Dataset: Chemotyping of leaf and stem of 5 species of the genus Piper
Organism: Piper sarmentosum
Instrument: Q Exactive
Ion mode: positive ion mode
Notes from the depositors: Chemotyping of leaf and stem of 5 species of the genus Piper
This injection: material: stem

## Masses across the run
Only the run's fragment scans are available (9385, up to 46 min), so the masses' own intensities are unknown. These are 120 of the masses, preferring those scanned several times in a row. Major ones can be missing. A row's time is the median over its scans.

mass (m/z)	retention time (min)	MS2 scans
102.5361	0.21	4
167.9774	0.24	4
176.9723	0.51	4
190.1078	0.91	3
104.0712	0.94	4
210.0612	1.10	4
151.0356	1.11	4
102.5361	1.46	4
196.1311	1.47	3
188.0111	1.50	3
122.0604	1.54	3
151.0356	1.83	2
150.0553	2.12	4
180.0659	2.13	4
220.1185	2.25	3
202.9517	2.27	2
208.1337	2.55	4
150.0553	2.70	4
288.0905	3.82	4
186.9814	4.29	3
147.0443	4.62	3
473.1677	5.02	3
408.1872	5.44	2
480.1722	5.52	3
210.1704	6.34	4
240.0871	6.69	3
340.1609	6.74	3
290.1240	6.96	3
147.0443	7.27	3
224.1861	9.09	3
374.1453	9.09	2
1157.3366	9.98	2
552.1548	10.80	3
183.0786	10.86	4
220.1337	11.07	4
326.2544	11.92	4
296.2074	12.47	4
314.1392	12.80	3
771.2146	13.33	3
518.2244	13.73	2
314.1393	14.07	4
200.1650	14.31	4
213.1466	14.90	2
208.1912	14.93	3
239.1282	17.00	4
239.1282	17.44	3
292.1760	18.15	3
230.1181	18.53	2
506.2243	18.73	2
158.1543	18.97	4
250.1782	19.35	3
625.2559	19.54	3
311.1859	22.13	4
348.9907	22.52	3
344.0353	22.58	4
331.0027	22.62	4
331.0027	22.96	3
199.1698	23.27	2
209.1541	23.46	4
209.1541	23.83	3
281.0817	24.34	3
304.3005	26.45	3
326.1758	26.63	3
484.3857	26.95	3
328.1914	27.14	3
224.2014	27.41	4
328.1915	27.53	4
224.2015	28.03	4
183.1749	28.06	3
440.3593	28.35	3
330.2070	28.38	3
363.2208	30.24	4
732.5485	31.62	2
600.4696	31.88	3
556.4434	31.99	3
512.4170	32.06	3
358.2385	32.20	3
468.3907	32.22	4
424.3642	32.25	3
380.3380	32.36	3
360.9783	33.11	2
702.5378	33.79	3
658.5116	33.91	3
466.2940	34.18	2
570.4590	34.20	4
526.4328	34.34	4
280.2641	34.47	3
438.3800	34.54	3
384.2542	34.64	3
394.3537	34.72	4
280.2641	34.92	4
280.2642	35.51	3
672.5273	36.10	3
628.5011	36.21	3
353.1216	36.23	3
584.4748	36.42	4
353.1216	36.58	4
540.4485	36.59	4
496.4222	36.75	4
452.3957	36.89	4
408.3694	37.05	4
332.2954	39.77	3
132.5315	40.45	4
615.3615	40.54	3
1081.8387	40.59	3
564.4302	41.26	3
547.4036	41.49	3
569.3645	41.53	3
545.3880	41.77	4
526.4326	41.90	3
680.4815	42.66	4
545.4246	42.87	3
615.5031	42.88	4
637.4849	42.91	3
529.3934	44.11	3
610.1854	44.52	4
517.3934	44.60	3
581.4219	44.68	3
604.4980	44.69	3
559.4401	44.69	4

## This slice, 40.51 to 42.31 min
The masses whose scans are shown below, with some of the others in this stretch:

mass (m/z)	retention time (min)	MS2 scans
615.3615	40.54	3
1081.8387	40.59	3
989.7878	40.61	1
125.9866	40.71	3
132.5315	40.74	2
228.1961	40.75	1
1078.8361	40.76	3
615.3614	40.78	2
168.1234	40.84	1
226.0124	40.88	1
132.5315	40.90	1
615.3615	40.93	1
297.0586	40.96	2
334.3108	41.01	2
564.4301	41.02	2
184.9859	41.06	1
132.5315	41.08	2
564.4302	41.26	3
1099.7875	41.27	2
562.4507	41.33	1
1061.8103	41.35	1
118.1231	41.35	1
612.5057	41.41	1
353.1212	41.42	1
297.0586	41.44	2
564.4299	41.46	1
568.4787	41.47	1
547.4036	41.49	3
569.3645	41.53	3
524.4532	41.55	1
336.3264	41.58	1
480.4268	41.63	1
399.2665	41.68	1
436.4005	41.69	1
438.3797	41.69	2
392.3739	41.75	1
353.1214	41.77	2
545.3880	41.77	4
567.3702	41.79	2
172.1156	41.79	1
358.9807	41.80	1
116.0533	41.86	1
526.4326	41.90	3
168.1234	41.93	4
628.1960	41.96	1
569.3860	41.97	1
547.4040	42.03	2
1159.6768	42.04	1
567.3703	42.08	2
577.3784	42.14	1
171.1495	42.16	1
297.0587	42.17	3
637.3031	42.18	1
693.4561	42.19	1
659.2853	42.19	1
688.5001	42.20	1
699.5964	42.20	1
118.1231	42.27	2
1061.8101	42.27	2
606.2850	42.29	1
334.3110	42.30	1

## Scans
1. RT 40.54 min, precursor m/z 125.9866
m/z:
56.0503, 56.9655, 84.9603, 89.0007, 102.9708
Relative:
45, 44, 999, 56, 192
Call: Reads as inorganic or metal-containing ion.

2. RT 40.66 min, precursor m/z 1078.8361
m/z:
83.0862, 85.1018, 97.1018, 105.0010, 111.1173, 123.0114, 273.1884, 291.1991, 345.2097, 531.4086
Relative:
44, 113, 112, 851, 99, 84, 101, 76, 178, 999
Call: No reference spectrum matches. Formula: undetermined. Small ions: 111.1173 C8H15+, 97.1018 C7H13+.

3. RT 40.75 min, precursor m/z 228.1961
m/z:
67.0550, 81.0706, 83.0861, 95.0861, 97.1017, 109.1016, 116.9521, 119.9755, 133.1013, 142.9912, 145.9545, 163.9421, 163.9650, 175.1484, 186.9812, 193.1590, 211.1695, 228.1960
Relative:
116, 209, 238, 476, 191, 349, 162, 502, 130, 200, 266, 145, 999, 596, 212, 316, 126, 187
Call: Composition C13H26NO2+; not identified further.
Peaks:
  67.0550 C5H7+ loss of C8H19NO2
  81.0706 C6H9+ loss of C7H17NO2
  83.0861 C6H11+ loss of C7H15NO2
  95.0861 C7H11+ loss of C6H15NO2
  97.1017 C7H13+ loss of C6H13NO2
  109.1016 C8H13+ loss of C5H13NO2
  133.1013 C10H13+
  175.1484 C13H19+ loss of 2 H2O + NH3
  193.1590 C13H21O+ loss of H2O + NH3
  211.1695 C13H23O2+ loss of NH3
  228.1960 C13H26NO2+ precursor

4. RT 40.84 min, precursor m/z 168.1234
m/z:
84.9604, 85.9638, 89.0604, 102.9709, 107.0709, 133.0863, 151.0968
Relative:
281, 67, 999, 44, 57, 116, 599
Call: Tentatively Triethylene glycol, OCCOCCOCCO or a related isomer (C6H14O4, [M+NH4]+).
Peaks:
  89.0604 C4H9O2+
  107.0709 C4H11O3+ loss of C2H7NO
  133.0863 C6H13O3+ loss of H2O + NH3
  151.0968 C6H15O4+ loss of NH3
Ranked candidates for C6H14O4 [M+NH4]+:
  0.49 Triethylene glycol, OCCOCCOCCO
  0.51 not listed

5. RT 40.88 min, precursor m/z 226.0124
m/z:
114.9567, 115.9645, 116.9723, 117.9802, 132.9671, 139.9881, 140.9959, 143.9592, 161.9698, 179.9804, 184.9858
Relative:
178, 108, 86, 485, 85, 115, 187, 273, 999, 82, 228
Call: Reads as inorganic or metal-containing ion.

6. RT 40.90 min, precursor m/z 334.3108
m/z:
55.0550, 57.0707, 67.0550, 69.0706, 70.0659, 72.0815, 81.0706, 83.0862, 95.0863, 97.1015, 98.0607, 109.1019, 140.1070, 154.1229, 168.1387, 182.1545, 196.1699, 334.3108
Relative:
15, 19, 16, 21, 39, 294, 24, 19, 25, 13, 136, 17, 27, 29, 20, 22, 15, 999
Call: Composition C22H40NO+; not identified further. Likely class: Pyrrolidines.
Peaks:
  55.0550 C4H7+
  57.0707 C4H9+
  67.0550 C5H7+
  69.0706 C5H9+
  70.0659 C4H8N+
  72.0815 C4H10N+
  81.0706 C6H9+
  83.0862 C6H11+
  95.0863 C7H11+
  97.1015 C7H13+
  98.0607 C5H8NO+
  109.1019 C8H13+
  140.1070 C8H14NO+ loss of C14H26
  154.1229 C9H16NO+ loss of C13H24
  168.1387 C10H18NO+ loss of C12H22
  182.1545 C11H20NO+ loss of C11H20
  196.1699 C12H22NO+ loss of C10H18
  334.3108 C22H40NO+ precursor

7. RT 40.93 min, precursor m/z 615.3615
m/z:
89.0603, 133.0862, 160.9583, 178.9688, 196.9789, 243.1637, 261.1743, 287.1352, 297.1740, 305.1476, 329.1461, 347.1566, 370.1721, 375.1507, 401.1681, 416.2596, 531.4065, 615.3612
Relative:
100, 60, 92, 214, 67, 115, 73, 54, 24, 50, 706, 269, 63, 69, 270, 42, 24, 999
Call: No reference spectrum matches. Formula: undetermined. Small ions: 133.0862 C6H13O3+, 89.0603 C4H9O2+.

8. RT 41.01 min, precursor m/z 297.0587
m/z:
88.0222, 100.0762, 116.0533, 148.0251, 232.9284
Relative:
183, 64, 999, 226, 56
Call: Tentative composition C9H17N2O5S2+. A better scan would help confirm this.
Peaks:
  88.0222 C3H6NS+
  100.0762 C5H10NO+ loss of C4H7NO4S2
  116.0533 C5H10NS+ loss of C4H7NO5S

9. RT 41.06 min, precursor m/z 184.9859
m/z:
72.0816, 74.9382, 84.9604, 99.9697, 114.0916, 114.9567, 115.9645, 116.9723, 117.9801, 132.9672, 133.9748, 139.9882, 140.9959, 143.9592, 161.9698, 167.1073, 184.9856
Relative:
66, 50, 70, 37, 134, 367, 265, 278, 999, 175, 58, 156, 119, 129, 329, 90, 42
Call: Reads as inorganic or metal-containing ion.

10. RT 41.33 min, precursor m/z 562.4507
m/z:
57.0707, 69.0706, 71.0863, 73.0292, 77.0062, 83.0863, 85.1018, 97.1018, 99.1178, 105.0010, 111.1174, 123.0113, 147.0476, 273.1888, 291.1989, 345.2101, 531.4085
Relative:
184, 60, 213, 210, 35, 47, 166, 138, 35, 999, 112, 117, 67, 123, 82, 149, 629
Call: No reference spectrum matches. Formula: undetermined. Neutral losses: CH5N to 531.4085. Small ions: 111.1174 C8H15+, 97.1018 C7H13+.

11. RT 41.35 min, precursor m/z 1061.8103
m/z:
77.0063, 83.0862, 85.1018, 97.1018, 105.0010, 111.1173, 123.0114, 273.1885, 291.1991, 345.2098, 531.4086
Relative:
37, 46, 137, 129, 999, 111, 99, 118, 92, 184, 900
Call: Tentative composition C60H117O10S2+.
Peaks:
  83.0862 C6H11+
  85.1018 C6H13+
  97.1018 C7H13+
  105.0010 C3H5O2S+
  111.1173 C8H15+
  123.0114 C3H7O3S+
  273.1885 C15H29O2S+
  291.1991 C15H31O3S+
  345.2098 C18H33O4S+

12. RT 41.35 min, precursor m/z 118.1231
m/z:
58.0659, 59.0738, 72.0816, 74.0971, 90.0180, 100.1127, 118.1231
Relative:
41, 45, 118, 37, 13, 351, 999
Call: Likely N,N-Diethylethanolamine, CCN(CC)CCO (C6H15NO, [M+H]+). Likely class: Organonitrogen compounds.
Peaks:
  58.0659 C3H8N+ loss of C3H8O
  72.0816 C4H10N+ loss of C2H6O
  74.0971 C4H12N+ loss of C2H4O
  100.1127 C6H14N+ loss of H2O
  118.1231 C6H16NO+ precursor
Ranked candidates for C6H15NO [M+H]+:
  0.80 N,N-Diethylethanolamine, CCN(CC)CCO
  0.20 not listed

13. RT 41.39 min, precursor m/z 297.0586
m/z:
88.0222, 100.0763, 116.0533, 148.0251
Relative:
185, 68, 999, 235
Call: Tentative composition C9H17N2O5S2+. A better scan would help confirm this.
Peaks:
  88.0222 C3H6NS+
  100.0763 C5H10NO+ loss of C4H7NO4S2
  116.0533 C5H10NS+ loss of C4H7NO5S

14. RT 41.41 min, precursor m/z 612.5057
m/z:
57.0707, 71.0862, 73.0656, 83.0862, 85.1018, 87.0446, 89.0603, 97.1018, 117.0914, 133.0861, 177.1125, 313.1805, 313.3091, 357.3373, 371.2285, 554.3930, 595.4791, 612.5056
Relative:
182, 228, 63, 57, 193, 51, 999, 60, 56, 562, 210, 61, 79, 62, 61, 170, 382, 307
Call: Tentatively CCCCCCCCCCCCCCCCOCCOCCOCCOCCOCCOCCOCCOCCO or a related isomer (C32H66O9, [M+NH4]+).
Peaks:
  57.0707 C4H9+
  71.0862 C5H11+
  73.0656 C4H9O+
  83.0862 C6H11+
  85.1018 C6H13+
  87.0446 C4H7O2+
  97.1018 C7H13+
  117.0914 C6H13O2+
  371.2285 C16H35O9+
  595.4791 C32H67O9+ loss of NH3
  612.5056 C32H70NO9+ precursor

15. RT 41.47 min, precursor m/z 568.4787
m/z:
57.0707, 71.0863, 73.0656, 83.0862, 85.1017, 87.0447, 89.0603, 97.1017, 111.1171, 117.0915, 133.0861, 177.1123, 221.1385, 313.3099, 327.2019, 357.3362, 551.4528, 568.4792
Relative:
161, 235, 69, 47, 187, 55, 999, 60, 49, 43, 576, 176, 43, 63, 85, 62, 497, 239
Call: Tentatively CCCCCCCCCCCCCCCCOCCOCCOCCOCCOCCOCCOCCO or a related isomer (C30H62O8, [M+NH4]+). Likely class: Organooxygen compounds.
Peaks:
  57.0707 C4H9+
  71.0863 C5H11+
  73.0656 C4H9O+
  83.0862 C6H11+
  85.1017 C6H13+
  87.0447 C4H7O2+
  97.1017 C7H13+
  111.1171 C8H15+
  117.0915 C6H13O2+
  327.2019 C14H31O8+
  551.4528 C30H63O8+ loss of NH3
  568.4792 C30H66NO8+ precursor

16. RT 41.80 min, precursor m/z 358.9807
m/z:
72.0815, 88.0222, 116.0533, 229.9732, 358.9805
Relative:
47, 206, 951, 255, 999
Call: Probably not a sample metabolite as such: aluminium adduct ion, AlC15H8O7S+.

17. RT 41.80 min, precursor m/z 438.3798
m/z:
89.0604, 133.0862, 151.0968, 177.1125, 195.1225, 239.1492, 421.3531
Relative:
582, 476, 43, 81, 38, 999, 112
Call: Likely formula C23H48O6 ([M+NH4]+, ion C23H52NO6+). Likely class: Organooxygen compounds.
Peaks:
  151.0968 C6H15O4+
  239.1492 C10H23O6+ loss of C13H29N
  421.3531 C23H49O6+ loss of NH3
Ranked candidates for C23H48O6 [M+NH4]+:
  0.20 2-[2-[2-[2-(2-tridecoxyethoxy)ethoxy]ethoxy]ethoxy]ethanol, CCCCCCCCCCCCCOCCOCCOCCOCCOCCO
  0.11 CCCCCCCCCCCC(C)OCCOCCOCCOCCOCCO (in silico)
  0.69 not listed

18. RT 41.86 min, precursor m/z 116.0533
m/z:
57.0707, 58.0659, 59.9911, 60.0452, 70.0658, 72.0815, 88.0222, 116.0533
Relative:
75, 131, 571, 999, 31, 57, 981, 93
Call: Composition C5H10NS+; not identified further. May be an in-source fragment.
Peaks:
  57.0707 C4H9+ loss of CHNS
  58.0659 C3H8N+ loss of C2H2S
  59.9911 CH2NS+ loss of C4H8
  72.0815 C4H10N+ loss of CS
  88.0222 C3H6NS+ loss of C2H4
  116.0533 C5H10NS+ precursor

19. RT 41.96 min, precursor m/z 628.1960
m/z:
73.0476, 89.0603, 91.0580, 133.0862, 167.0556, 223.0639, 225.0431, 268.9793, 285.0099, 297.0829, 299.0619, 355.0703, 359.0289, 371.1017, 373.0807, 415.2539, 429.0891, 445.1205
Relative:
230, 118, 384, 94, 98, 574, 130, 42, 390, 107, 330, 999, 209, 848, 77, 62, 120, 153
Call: Reads as siloxane background ion.

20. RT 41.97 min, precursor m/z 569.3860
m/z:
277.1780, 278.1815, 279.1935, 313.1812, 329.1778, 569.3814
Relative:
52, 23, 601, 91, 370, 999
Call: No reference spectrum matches. Formula candidates: C30H58NaO6S+, score 0.12.

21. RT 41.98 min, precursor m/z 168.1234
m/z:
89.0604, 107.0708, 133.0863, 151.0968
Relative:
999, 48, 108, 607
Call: Likely Triethylene glycol, OCCOCCOCCO (C6H14O4, [M+NH4]+).
Peaks:
  89.0604 C4H9O2+ (piece *CCOCCO)
  107.0708 C4H11O3+ (piece *OCCOCCO)
  133.0863 C6H13O3+ loss of H2O + NH3
  151.0968 C6H15O4+ loss of NH3
Ranked candidates for C6H14O4 [M+NH4]+:
  0.81 Triethylene glycol, OCCOCCOCCO
  0.19 not listed

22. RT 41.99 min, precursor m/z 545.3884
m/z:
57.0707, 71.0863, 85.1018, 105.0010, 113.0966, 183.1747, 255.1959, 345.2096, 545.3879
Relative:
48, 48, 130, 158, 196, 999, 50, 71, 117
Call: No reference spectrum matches. Formula candidates: C30H57O6S+, score 0.68. The first would be C30H56O6S as [M+H]+. If C30H57O6S+: fragment formulas: 345.2096 C18H33O4S+, 255.1959 C15H27O3+, 183.1747 C12H23O+, 113.0966 C7H13O+, 105.0010 C3H5O2S+, 85.1018 C6H13+, 71.0863 C5H11+, 57.0707 C4H9+.

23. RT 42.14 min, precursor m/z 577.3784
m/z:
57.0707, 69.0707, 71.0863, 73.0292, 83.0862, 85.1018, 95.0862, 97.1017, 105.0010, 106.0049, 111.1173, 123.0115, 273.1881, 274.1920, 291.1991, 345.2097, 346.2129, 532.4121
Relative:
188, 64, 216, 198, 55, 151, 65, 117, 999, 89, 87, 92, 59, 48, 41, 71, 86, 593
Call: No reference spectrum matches. Formula: undetermined. Small ions: 111.1173 C8H15+, 97.1017 C7H13+, 95.0862 C7H11+.

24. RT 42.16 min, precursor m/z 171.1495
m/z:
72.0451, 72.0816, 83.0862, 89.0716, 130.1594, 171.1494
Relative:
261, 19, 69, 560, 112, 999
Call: Tentatively 3-Cyclohexyl-1,1-dimethylurea, CN(C)C(=O)NC1CCCCC1 (C9H18N2O, [M+H]+).
Peaks:
  72.0451 C3H6NO+ loss of C6H13N
  83.0862 C6H11+ loss of C3H8N2O
  89.0716 C3H9N2O+ loss of C6H10
  171.1494 C9H19N2O+ precursor
Ranked candidates for C9H18N2O [M+H]+:
  0.53 3-Cyclohexyl-1,1-dimethylurea, CN(C)C(=O)NC1CCCCC1
  0.47 not listed

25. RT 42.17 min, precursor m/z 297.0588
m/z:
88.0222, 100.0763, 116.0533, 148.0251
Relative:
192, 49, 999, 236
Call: Tentative composition C9H17N2O5S2+. A better scan would help confirm this.
Peaks:
  88.0222 C3H6NS+
  100.0763 C5H10NO+ loss of C4H7NO4S2
  116.0533 C5H10NS+ loss of C4H7NO5S

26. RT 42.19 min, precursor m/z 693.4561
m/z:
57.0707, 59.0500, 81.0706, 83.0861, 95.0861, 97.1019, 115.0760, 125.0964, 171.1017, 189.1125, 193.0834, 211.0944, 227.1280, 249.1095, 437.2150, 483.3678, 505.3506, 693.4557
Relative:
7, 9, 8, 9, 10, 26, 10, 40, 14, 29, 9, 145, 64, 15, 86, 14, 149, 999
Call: Tentative composition C37H66NaO10+.
Peaks:
  57.0707 C4H9+
  59.0500 C3H7O+
  81.0706 C6H9+
  83.0861 C6H11+
  95.0861 C7H11+
  97.1019 C7H13+
  115.0760 C6H11O2+
  125.0964 C8H13O+
  171.1017 C9H15O3+
  189.1125 C9H17O4+
  193.0834 C9H14NaO3+
  211.0944 C9H16NaO4+
  227.1280 C12H19O4+
  249.1095 C12H18NaO4+
  437.2150 C21H34NaO8+
  505.3506 C28H50NaO6+ loss of C9H16O4
  693.4557 C37H66NaO10+ precursor

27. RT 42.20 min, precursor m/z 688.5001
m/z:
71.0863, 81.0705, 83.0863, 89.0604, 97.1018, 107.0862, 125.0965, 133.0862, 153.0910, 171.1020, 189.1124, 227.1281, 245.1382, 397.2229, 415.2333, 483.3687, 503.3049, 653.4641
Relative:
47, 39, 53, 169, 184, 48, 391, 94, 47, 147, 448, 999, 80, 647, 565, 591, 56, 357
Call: Tentative composition C37H70NO10+.
Peaks:
  71.0863 C5H11+
  83.0863 C6H11+
  97.1018 C7H13+
  107.0862 C8H11+
  125.0965 C8H13O+
  153.0910 C9H13O2+
  171.1020 C9H15O3+
  189.1124 C9H17O4+
  227.1281 C12H19O4+
  245.1382 C12H21O5+
  415.2333 C21H35O8+
  483.3687 C28H51O6+
  653.4641 C37H65O9+ loss of H2O + NH3

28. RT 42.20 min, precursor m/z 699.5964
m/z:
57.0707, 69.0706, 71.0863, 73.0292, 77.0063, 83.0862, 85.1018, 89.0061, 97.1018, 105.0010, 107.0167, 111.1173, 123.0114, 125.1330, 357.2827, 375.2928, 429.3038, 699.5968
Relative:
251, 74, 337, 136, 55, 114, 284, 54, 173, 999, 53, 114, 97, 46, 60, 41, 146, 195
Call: Likely formula C42H82O5S ([M+H]+, ion C42H83O5S+). Likely class: Carboxylic acids and derivatives.
Peaks:
  57.0707 C4H9+
  69.0706 C5H9+
  71.0863 C5H11+
  73.0292 C3H5O2+
  77.0063 C2H5OS+
  83.0862 C6H11+
  85.1018 C6H13+
  89.0061 C3H5OS+
  97.1018 C7H13+
  105.0010 C3H5O2S+
  107.0167 C3H7O2S+
  111.1173 C8H15+
  123.0114 C3H7O3S+
  125.1330 C9H17+
  357.2827 C21H41O2S+
  375.2928 C21H43O3S+
  429.3038 C24H45O4S+
  699.5968 C42H83O5S+ precursor

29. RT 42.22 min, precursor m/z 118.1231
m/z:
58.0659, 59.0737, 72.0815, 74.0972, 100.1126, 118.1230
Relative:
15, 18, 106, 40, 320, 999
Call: Likely N,N-Diethylethanolamine, CCN(CC)CCO (C6H15NO, [M+H]+).
Peaks:
  58.0659 C3H8N+ loss of C3H8O
  72.0815 C4H10N+ loss of C2H6O
  74.0972 C4H12N+ loss of C2H4O
  100.1126 C6H14N+ loss of H2O
  118.1230 C6H16NO+ precursor
Ranked candidates for C6H15NO [M+H]+:
  0.89 N,N-Diethylethanolamine, CCN(CC)CCO
  0.11 not listed

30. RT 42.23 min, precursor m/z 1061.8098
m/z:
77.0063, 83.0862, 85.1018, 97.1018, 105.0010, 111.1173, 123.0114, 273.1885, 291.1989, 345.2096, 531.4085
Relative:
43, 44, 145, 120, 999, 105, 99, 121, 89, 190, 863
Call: Tentative composition C60H117O10S2+.
Peaks:
  77.0063 C2H5OS+
  83.0862 C6H11+
  85.1018 C6H13+
  97.1018 C7H13+
  105.0010 C3H5O2S+
  111.1173 C8H15+
  123.0114 C3H7O3S+
  273.1885 C15H29O2S+
  291.1989 C15H31O3S+
  345.2096 C18H33O4S+

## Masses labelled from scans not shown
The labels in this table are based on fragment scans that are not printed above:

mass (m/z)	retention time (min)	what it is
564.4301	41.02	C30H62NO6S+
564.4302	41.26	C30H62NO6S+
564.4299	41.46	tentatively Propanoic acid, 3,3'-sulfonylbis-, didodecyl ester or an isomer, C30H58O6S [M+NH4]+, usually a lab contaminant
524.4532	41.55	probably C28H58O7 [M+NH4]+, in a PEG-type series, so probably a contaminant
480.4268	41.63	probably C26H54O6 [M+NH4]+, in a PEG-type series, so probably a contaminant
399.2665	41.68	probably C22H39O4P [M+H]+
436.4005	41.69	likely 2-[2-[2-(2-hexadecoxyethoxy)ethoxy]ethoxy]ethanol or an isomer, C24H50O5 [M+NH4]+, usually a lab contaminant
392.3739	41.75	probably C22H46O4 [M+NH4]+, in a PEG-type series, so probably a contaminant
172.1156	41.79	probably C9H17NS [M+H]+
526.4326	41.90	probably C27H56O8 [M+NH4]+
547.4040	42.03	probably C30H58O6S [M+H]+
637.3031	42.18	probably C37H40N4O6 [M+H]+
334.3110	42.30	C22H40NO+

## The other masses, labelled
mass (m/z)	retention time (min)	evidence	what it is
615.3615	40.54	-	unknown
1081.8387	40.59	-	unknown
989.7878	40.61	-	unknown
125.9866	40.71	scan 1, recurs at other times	probably an inorganic or metal-containing ion (perhaps background, or a peak's tail)
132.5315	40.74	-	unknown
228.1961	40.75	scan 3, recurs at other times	C13H26NO2+ (perhaps background, or a peak's tail)
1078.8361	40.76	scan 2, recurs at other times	unknown (perhaps background, or a peak's tail)
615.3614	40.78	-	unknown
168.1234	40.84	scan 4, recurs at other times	tentatively Triethylene glycol or an isomer, C6H14O4 [M+NH4]+, usually a lab contaminant (perhaps background, or a peak's tail)
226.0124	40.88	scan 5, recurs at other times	probably an inorganic or metal-containing ion (perhaps background, or a peak's tail)
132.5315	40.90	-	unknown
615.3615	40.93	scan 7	unknown
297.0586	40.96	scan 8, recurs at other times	tentatively C9H17N2O5S2+ (perhaps background, or a peak's tail)
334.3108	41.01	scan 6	C22H40NO+
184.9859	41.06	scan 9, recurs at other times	probably an inorganic or metal-containing ion (perhaps background, or a peak's tail)
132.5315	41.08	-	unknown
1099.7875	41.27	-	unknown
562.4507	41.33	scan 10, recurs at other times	unknown (perhaps background, or a peak's tail)
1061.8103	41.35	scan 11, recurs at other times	tentatively C60H117O10S2+ (perhaps background, or a peak's tail)
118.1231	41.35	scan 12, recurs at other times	likely N,N-Diethylethanolamine, C6H15NO [M+H]+, usually a lab contaminant (perhaps background, or a peak's tail)
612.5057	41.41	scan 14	tentatively CCCCCCCCCCCCCCCCOCCOCCOCCOCCOCCOCCOCCOCCO or an isomer, C32H66O9 [M+NH4]+, usually a lab contaminant
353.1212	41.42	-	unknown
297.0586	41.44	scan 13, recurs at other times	tentatively C9H17N2O5S2+ (perhaps background, or a peak's tail)
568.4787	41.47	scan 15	tentatively CCCCCCCCCCCCCCCCOCCOCCOCCOCCOCCOCCOCCO or an isomer, C30H62O8 [M+NH4]+, usually a lab contaminant
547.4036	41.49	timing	probably [M+H]+ of the molecule that gives 564.4299 (C30H58O6S), usually a lab contaminant
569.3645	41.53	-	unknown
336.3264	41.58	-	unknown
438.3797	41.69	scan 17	probably C23H48O6 [M+NH4]+
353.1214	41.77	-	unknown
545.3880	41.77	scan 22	unknown
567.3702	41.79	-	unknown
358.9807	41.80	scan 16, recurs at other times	probably an aluminium adduct ion (perhaps background, or a peak's tail)
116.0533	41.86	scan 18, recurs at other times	C5H10NS+ (perhaps background, or a peak's tail)
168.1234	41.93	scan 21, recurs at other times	likely Triethylene glycol, C6H14O4 [M+NH4]+, usually a lab contaminant (perhaps background, or a peak's tail)
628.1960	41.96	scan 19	probably a siloxane background ion
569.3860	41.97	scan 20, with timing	probably [M+Na]+ of the molecule that gives 547.4040 (C30H58O6S)
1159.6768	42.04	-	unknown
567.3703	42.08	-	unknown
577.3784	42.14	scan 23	unknown
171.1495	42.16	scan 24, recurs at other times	tentatively 3-Cyclohexyl-1,1-dimethylurea, C9H18N2O [M+H]+ (perhaps background, or a peak's tail)
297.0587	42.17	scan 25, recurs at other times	tentatively C9H17N2O5S2+ (perhaps background, or a peak's tail)
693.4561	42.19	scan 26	tentatively C37H66NaO10+
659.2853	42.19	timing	probably [M+Na]+ of the molecule that gives 637.3031 (C37H40N4O6)
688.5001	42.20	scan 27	tentatively C37H70NO10+
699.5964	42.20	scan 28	probably C42H82O5S [M+H]+
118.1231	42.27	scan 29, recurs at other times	likely N,N-Diethylethanolamine, C6H15NO [M+H]+, usually a lab contaminant (perhaps background, or a peak's tail)
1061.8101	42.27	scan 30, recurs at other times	tentatively C60H117O10S2+ (perhaps background, or a peak's tail)
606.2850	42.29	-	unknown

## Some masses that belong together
- At 41.46 min, 2 masses probably come from one molecule, tentatively Propanoic acid, 3,3'-sulfonylbis-, didodecyl ester or an isomer (C30H58O6S), usually a lab contaminant: 564.4299 [M+NH4]+ and 547.4036 [M+H]+.
- At 42.03 min, 2 masses probably come from one molecule, C30H58O6S: 547.4040 [M+H]+ and 569.3860 [M+Na]+.
- At 42.18 min, 2 masses probably come from one molecule, C37H40N4O6: 637.3031 [M+H]+ and 659.2853 [M+Na]+.